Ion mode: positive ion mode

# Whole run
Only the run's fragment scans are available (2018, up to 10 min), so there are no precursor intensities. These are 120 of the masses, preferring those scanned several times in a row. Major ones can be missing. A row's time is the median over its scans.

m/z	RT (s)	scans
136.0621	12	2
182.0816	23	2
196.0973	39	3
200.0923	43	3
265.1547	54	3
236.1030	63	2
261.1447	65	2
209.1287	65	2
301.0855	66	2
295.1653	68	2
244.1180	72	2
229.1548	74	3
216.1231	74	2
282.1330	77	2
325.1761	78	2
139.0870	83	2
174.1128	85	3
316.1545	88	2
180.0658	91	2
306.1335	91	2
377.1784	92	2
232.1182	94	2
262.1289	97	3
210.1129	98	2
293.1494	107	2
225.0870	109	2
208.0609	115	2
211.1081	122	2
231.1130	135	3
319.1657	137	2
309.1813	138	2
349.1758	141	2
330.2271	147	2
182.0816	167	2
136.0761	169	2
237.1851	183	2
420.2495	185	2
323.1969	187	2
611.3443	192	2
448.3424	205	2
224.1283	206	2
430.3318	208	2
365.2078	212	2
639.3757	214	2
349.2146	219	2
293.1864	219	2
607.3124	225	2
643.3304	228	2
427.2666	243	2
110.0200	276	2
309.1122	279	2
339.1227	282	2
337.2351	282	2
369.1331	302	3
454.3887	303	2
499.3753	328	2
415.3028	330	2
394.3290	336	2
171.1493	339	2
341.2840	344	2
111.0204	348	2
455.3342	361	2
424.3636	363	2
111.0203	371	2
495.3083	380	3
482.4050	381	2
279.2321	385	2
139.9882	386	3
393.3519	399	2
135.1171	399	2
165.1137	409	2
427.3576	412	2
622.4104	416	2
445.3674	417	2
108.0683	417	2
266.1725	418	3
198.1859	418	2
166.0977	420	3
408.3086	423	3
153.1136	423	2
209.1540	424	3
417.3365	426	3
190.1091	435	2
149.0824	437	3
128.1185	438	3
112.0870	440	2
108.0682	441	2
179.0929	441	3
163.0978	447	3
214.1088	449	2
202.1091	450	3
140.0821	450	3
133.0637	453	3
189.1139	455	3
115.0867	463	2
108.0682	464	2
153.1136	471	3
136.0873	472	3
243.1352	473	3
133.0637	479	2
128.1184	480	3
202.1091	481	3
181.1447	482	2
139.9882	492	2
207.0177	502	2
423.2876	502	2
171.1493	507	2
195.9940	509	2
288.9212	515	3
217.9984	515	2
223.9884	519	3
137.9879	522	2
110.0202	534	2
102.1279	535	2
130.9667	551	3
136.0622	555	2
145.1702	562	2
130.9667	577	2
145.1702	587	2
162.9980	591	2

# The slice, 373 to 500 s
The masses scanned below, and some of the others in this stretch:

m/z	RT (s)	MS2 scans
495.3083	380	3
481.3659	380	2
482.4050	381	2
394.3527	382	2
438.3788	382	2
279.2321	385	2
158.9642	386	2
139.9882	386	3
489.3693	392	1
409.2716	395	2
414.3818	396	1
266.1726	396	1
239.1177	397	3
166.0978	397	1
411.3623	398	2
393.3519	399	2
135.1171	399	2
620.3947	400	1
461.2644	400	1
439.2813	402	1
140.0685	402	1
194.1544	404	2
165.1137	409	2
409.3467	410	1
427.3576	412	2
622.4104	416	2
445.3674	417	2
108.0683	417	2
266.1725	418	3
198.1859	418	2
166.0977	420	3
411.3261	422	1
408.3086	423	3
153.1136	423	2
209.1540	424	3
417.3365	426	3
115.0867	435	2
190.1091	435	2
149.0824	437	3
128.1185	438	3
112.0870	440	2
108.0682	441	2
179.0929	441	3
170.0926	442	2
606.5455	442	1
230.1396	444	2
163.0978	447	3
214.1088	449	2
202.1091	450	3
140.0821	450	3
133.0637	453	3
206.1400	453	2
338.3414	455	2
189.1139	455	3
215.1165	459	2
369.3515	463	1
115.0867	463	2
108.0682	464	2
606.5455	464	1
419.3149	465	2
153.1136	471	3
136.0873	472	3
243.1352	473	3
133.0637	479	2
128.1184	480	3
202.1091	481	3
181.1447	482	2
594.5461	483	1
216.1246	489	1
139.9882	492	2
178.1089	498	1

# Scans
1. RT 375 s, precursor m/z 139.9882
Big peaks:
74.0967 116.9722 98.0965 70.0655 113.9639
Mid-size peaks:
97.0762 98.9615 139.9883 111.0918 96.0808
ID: Likely inorganic or metal-containing ion. A better scan would help confirm this. (p = 0.78)

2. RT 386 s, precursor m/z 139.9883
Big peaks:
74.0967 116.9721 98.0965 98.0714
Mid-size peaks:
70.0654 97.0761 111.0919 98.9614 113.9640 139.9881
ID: Likely inorganic or metal-containing ion. A better scan would help confirm this. (p = 0.78)

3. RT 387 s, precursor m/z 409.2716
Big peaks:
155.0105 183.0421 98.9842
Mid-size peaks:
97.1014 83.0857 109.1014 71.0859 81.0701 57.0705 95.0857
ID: Ion formula probably C20H42O6P+. (p = 0.82).
Peak formulas, by exact mass:
57.0705 = C4H9+
71.0859 = C5H11+
81.0701 = C6H9+
83.0857 = C6H11+
95.0857 = C7H11+
97.1014 = C7H13+
98.9842 = H4O4P+
109.1014 = C8H13+
155.0105 = C3H8O5P+
183.0421 = C5H12O5P+

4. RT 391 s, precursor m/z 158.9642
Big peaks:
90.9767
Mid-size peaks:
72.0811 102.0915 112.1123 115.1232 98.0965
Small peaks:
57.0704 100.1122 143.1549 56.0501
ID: Likely salt cluster ion. A better scan would help confirm this. (p = 0.78)

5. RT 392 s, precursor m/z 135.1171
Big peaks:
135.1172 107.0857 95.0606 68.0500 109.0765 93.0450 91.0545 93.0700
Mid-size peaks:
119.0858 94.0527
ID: Composition C10H15+; not identified further. A better scan would help confirm this.

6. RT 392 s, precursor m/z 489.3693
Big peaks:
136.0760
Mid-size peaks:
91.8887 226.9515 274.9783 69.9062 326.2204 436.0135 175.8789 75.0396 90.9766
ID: Ion formula probably C29H49N2O4+. (p = 0.79).
Peak formulas, by exact mass:
136.0760 = C8H10NO+

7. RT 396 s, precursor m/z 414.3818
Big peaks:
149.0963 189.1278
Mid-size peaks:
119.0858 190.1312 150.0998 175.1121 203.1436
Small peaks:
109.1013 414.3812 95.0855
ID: Fragments with one fitting formula: 149.0963 C10H13O+, 119.0858 C9H11+. No confident formula. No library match.

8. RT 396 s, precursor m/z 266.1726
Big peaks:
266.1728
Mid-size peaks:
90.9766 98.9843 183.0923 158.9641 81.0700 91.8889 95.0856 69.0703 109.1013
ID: C13H25NNaO3+; most likely C13H25NO3 as [M+Na]+. No structure assigned. (p = 0.90). Class: Fatty Acyls. Another ion of the same compound would help confirm this.
Peak formulas, by exact mass:
69.0703 = C5H9+ (loss of C8H16NNaO3)
81.0700 = C6H9+ (loss of C7H16NNaO3)
95.0856 = C7H11+ (loss of C6H14NNaO3)
109.1013 = C8H13+ (loss of C5H12NNaO3)
266.1728 = C13H25NNaO3+ precursor

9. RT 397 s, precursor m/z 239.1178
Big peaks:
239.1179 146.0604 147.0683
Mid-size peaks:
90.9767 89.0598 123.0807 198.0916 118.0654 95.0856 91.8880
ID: Ion formula probably C15H15N2O+. The call may need more than this one scan. (p = 0.84).
Peak formulas, by exact mass:
95.0856 = C7H11+ (loss of C8H4N2O)
118.0654 = C8H8N+ (loss of C7H7NO)
123.0807 = C8H11O+ (loss of C7H4N2)
146.0604 = C9H8NO+ (loss of C6H7N)
147.0683 = C9H9NO+•
198.0916 = C13H12NO+ (loss of C2H3N)
239.1179 = C15H15N2O+ precursor

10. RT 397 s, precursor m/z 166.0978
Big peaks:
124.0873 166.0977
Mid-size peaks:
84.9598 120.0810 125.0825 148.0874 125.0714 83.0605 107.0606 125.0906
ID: C8H12N3O+; most likely C8H11N3O as [M+H]+. No structure assigned. (p = 0.85).
Peak formulas, by exact mass:
83.0605 = C4H7N2+ (loss of C4H5NO)
107.0606 = C6H7N2+ (loss of C2H5NO)
124.0873 = C6H10N3+ (loss of C2H2O)
125.0714 = C6H9N2O+ (loss of C2H3N)
148.0874 = C8H10N3+ (loss of H2O)
166.0977 = C8H12N3O+ precursor
Possible structures for C8H11N3O [M+H]+ (probability):
0.09 N-(2,5-dimethylpyrimidin-4-yl)acetamide, CC(=O)Nc1nc(C)ncc1C (in silico)
0.04 CC(=O)Nc1cnc(C)nc1C (in silico)
0.04 CC(=O)Nc1nc(C)cnc1C (in silico)
0.83 none of these

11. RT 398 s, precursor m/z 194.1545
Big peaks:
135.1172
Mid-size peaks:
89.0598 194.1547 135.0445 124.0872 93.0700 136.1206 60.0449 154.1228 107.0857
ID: Ion formula probably C12H20NO+. A better scan would help confirm this. (p = 0.83).
Peak formulas, by exact mass:
60.0449 = C2H6NO+ (loss of C10H14)
93.0700 = C7H9+ (loss of C5H11NO)
107.0857 = C8H11+ (loss of C4H9NO)
135.1172 = C10H15+ (loss of C2H5NO)
154.1228 = C9H16NO+ (loss of C3H4)
194.1547 = C12H20NO+ precursor

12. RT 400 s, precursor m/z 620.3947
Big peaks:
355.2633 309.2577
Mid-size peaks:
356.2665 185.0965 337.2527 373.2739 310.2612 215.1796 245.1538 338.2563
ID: C38H54NO6+; most likely C38H50O6 as [M+NH4]+. No structure assigned. (p = 0.93). Class: Steroids and steroid derivatives.
Peak formulas, by exact mass:
185.0965 = C13H13O+
215.1796 = C16H23+
245.1538 = C16H21O2+
309.2577 = C23H33+
337.2527 = C24H33O+
355.2633 = C24H35O2+
373.2739 = C24H37O3+
Possible structures for C38H50O6 [M+NH4]+ (probability):
0.21 COc1ccc2cc(C(C)C(=O)OC3CCC4(C)C(CCC5C4CC(=O)C4(C)C(C(C)CCC(=O)O)CCC54)C3)ccc2c1 (in silico)
0.79 none of these

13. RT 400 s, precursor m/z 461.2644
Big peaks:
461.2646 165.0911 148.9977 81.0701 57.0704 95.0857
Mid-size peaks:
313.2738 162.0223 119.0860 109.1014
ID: [M+Na]+ of C21H43O7P; a weak lead is CCCCCCCCCCCCCCCC(=O)OCC(O)COP(=O)(O)OCC or something close to it. (p = 0.50). Class: Glycerophospholipids.
Peak formulas, by exact mass:
57.0704 = C4H9+
81.0701 = C6H9+
95.0857 = C7H11+
109.1014 = C8H13+
119.0860 = C9H11+
148.9977 = C2H7NaO4P+
165.0911 = C10H13O2+
313.2738 = C19H37O3+ (loss of C2H6NaO4P)
461.2646 = C21H43NaO7P+ precursor
Possible structures for C21H43O7P [M+Na]+ (probability):
0.38 CCCCCCCCCCCCCCCC(=O)OCC(O)COP(=O)(O)OCC
0.23 CCCCCCCCCCCCCCCC(=O)OCC(O)COP(=O)(OC)OC
0.39 none of these

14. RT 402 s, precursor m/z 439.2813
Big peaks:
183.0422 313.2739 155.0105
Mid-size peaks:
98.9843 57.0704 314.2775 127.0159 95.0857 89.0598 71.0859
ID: Elutes with scan 13, and the two masses fit one molecule, C21H43O7P, as [M+Na]+ there and [M+H]+ here. The ion is then C21H44O7P+.
Peak formulas, by exact mass:
57.0704 = C4H9+
71.0859 = C5H11+
89.0598 = C4H9O2+
95.0857 = C7H11+
98.9843 = H4O4P+
127.0159 = C2H8O4P+
155.0105 = C3H8O5P+
183.0422 = C5H12O5P+
313.2739 = C19H37O3+ (loss of C2H7O4P)
Possible structures for C21H43O7P [M+H]+ (probability):
0.48 CCCCCCCCCCCCCCCC(=O)OCC(O)COP(=O)(O)OCC
0.10 CCCCCCCCCCCCCCCC(=O)OCC(O)COP(=O)(OC)OC
0.42 none of these

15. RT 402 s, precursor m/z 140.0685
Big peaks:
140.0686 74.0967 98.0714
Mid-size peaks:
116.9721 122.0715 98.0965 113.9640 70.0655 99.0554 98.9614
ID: Fragments with one fitting formula: 99.0554 C4H7N2O+, 98.0714 C4H8N3+, 70.0655 C4H8N+. No confident formula. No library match.

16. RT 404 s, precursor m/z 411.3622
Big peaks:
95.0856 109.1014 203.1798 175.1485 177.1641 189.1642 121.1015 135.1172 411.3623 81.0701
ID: Composition C29H47O+; not identified further. (p = 1.00). Class: Prenol lipids.
Peak formulas, by exact mass:
81.0701 = C6H9+
95.0856 = C7H11+
109.1014 = C8H13+
121.1015 = C9H13+
135.1172 = C10H15+
175.1485 = C13H19+
177.1641 = C13H21+
189.1642 = C14H21+
203.1798 = C15H23+
411.3623 = C29H47O+ precursor

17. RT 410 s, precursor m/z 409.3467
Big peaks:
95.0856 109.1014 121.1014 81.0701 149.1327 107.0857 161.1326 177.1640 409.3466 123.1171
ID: Composition C29H45O+; not identified further. (p = 0.99).
Peak formulas, by exact mass:
81.0701 = C6H9+
95.0856 = C7H11+
107.0857 = C8H11+
109.1014 = C8H13+
121.1014 = C9H13+
123.1171 = C9H15+
149.1327 = C11H17+
161.1326 = C12H17+
177.1640 = C13H21+
409.3466 = C29H45O+ precursor

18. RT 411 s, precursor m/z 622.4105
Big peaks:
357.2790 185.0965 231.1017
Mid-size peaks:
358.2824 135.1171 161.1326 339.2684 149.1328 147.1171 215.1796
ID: C38H56NO6+; most likely C38H52O6 as [M+NH4]+. No structure assigned. (p = 0.94). Class: Steroids and steroid derivatives.
Peak formulas, by exact mass:
135.1171 = C10H15+
147.1171 = C11H15+
149.1328 = C11H17+
161.1326 = C12H17+
185.0965 = C13H13O+
215.1796 = C16H23+
231.1017 = C14H15O3+
339.2684 = C24H35O+
357.2790 = C24H37O2+
Possible structures for C38H52O6 [M+NH4]+ (probability):
0.09 COc1ccc2cc(C(C)C(=O)OC3CCC4(C)C(C3)CC(O)C3C4CCC4(C)C(C(C)CCC(=O)O)CCC34)ccc2c1 (in silico)
0.03 COc1ccc2cc(C(C)C(=O)OC3CCC4(C)C(CCC5C4CC(O)C4(C)C(C(C)CCC(=O)O)CCC54)C3)ccc2c1 (in silico)
0.88 none of these

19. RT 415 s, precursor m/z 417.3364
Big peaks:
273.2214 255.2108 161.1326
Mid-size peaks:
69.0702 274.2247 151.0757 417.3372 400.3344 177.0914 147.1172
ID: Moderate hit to Tigogenin, CC1C2C(CC3C4CCC5CC(O)CCC5(C)C4CCC32C)OC12CCC(C)CO2; C27H44O3 as [M+H]+. The formula is firmer than the structure. (Prenol lipids).
Peak formulas, by exact mass:
69.0702 = C5H9+
147.1172 = C11H15+
161.1326 = C12H17+
255.2108 = C19H27+ (loss of C8H18O3)
273.2214 = C19H29O+ (loss of C8H16O2)
417.3372 = C27H45O3+ precursor

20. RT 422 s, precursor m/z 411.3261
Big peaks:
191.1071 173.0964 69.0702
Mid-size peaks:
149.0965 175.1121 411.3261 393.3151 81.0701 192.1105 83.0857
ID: C28H43O2+; most likely C28H42O2 as [M+H]+. No structure assigned. (p = 0.86). Class: Steroids and steroid derivatives.
Peak formulas, by exact mass:
69.0702 = C5H9+
81.0701 = C6H9+
83.0857 = C6H11+
149.0965 = C10H13O+
173.0964 = C12H13O+
175.1121 = C12H15O+
191.1071 = C12H15O2+
393.3151 = C28H41O+ (loss of H2O)
411.3261 = C28H43O2+ precursor
Possible structures (probability):
0.44 CC(C)C(C)C=CC(C)C1CCC2C3=C(CCC21C)C1(C)CCC(O)CC1=CC3=O as [M+H]+
0.04 Ergosterol peroxide, CC(C)C(C)C=CC(C)C1CCC2C1(C)CCC1C23C=CC2(CC(O)CCC12C)OO3 as [M+H-H2O]+
0.52 none of these

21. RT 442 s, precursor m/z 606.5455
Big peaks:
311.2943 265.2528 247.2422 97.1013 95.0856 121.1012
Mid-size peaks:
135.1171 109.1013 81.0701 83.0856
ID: C38H72NO4+; most likely C38H68O4 as [M+NH4]+. No structure assigned. (p = 0.93).
Peak formulas, by exact mass:
81.0701 = C6H9+
83.0856 = C6H11+
95.0856 = C7H11+
97.1013 = C7H13+
109.1013 = C8H13+
121.1012 = C9H13+
135.1171 = C10H15+
247.2422 = C18H31+
265.2528 = C18H33O+
311.2943 = C20H39O2+

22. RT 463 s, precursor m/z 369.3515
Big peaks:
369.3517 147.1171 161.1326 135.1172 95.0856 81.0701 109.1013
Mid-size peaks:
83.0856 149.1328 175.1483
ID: Composition C27H45+; not identified further. (p = 1.00). Class: Steroids and steroid derivatives.
Peak formulas, by exact mass:
81.0701 = C6H9+
83.0856 = C6H11+
95.0856 = C7H11+
109.1013 = C8H13+
135.1172 = C10H15+
147.1171 = C11H15+
149.1328 = C11H17+
161.1326 = C12H17+
175.1483 = C13H19+ (loss of C14H26)
369.3517 = C27H45+ precursor

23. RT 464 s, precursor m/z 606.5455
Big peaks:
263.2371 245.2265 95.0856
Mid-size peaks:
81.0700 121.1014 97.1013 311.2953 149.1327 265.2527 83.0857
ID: C38H72NO4+; most likely C38H68O4 as [M+NH4]+. No structure assigned. (p = 0.97). Class: Fatty Acyls.
Peak formulas, by exact mass:
81.0700 = C6H9+
83.0857 = C6H11+
95.0856 = C7H11+
97.1013 = C7H13+
121.1014 = C9H13+
149.1327 = C11H17+
245.2265 = C18H29+
263.2371 = C18H31O+
265.2527 = C18H33O+
311.2953 = C20H39O2+

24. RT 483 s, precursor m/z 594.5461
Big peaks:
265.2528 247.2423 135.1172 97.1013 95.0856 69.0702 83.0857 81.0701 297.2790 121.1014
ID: C37H72NO4+; most likely C37H68O4 as [M+NH4]+. No structure assigned. (p = 0.99). Class: Fatty Acyls.
Peak formulas, by exact mass:
69.0702 = C5H9+
81.0701 = C6H9+
83.0857 = C6H11+
95.0856 = C7H11+
97.1013 = C7H13+
121.1014 = C9H13+
135.1172 = C10H15+
247.2423 = C18H31+
265.2528 = C18H33O+
297.2790 = C19H37O2+
Possible structures for C37H68O4 [M+NH4]+ (probability):
0.09 methyl (Z,12R)-12-[(Z)-octadec-9-enoyl]oxyoctadec-9-enoate, CCCCCCCCC=CCCCCCCCC(=O)OC(CC=CCCCCCCCC(=O)OC)CCCCCC
0.03 [(Z)-octadec-9-enoyl]oxymethyl (Z)-octadec-9-enoate, CCCCCCCCC=CCCCCCCCC(=O)OCOC(=O)CCCCCCCC=CCCCCCCCC
0.88 none of these

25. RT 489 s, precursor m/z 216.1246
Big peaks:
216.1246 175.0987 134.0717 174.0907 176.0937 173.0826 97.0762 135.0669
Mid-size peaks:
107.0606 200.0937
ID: Ion formula probably C11H14N5+. Another ion of the same compound would help confirm this. (p = 0.76).
Peak formulas, by exact mass:
97.0762 = C5H9N2+ (loss of C6H5N3)
107.0606 = C6H7N2+ (loss of C5H7N3)
134.0717 = C7H8N3+ (loss of C4H6N2)
135.0669 = C6H7N4+ (loss of C5H7N)
173.0826 = C9H9N4+ (loss of C2H5N)
174.0907 = C9H10N4+•
175.0987 = C9H11N4+ (loss of C2H3N)
176.0937 = C8H10N5+ (loss of C3H4)
200.0937 = C10H10N5+ (loss of CH4)
216.1246 = C11H14N5+ precursor

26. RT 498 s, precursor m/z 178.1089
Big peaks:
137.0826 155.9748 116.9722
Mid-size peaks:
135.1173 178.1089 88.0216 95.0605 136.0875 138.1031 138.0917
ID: Composition C8H12N5+; not identified further. A better scan would help confirm this.

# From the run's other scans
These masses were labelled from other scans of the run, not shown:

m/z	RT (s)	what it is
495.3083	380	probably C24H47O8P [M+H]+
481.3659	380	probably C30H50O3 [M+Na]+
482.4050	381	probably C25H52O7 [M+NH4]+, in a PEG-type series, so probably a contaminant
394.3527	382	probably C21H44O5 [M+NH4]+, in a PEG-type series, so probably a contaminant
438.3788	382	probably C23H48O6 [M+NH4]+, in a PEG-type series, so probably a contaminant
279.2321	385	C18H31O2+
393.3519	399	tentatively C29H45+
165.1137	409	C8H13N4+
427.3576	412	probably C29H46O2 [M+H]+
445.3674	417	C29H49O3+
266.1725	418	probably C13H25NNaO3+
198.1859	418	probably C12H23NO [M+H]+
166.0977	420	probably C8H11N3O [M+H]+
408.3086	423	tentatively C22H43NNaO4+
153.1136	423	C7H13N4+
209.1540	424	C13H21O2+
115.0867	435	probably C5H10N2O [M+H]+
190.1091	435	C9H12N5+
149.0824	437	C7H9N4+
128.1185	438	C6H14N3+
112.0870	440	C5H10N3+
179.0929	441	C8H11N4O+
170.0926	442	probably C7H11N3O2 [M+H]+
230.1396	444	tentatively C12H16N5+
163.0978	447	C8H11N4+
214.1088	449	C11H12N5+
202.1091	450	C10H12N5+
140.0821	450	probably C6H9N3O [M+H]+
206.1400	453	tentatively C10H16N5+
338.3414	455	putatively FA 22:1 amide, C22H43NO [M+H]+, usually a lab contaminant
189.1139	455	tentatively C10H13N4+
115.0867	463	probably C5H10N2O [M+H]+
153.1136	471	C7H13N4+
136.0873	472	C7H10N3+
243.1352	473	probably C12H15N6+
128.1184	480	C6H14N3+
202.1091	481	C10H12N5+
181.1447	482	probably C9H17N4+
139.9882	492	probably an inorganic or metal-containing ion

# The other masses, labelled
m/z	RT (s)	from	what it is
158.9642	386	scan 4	probably a salt cluster ion
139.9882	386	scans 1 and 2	probably an inorganic or metal-containing ion
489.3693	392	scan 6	tentatively C29H49N2O4+
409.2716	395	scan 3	tentatively C20H42O6P+
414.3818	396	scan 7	not assigned
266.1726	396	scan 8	probably C13H25NO3 [M+Na]+
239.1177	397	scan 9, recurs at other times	tentatively C15H15N2O+ (perhaps background, or a peak's tail)
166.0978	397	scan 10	probably C8H11N3O [M+H]+
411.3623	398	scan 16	C29H47O+
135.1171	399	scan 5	probably C10H15+
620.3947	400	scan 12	probably C38H50O6 [M+NH4]+
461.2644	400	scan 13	tentatively CCCCCCCCCCCCCCCC(=O)OCC(O)COP(=O)(O)OCC or an isomer, C21H43O7P [M+Na]+
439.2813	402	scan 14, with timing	probably [M+H]+ of the molecule that gives 461.2644 (tentatively CCCCCCCCCCCCCCCC(=O)OCC(O)COP(=O)(O)OCC or an isomer)
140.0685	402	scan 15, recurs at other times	not assigned (perhaps background, or a peak's tail)
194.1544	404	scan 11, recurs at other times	tentatively C12H20NO+ (perhaps background, or a peak's tail)
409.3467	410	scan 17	C29H45O+
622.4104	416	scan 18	probably C38H52O6 [M+NH4]+
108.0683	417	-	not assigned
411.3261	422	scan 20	probably C28H42O2 [M+H]+
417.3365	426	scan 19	tentatively Tigogenin or an isomer, C27H44O3 [M+H]+
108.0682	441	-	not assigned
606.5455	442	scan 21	probably C38H68O4 [M+NH4]+
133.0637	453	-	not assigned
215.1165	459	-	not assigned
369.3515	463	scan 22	C27H45+
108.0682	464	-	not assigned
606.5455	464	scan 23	probably C38H68O4 [M+NH4]+
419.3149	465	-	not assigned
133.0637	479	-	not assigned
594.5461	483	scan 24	probably C37H68O4 [M+NH4]+
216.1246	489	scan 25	tentatively C11H14N5+
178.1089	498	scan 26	probably C8H12N5+

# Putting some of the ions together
- At 400 s, 2 masses probably come from one molecule, tentatively CCCCCCCCCCCCCCCC(=O)OCC(O)COP(=O)(O)OCC or an isomer (C21H43O7P): 461.2644 [M+Na]+ and 439.2813 [M+H]+.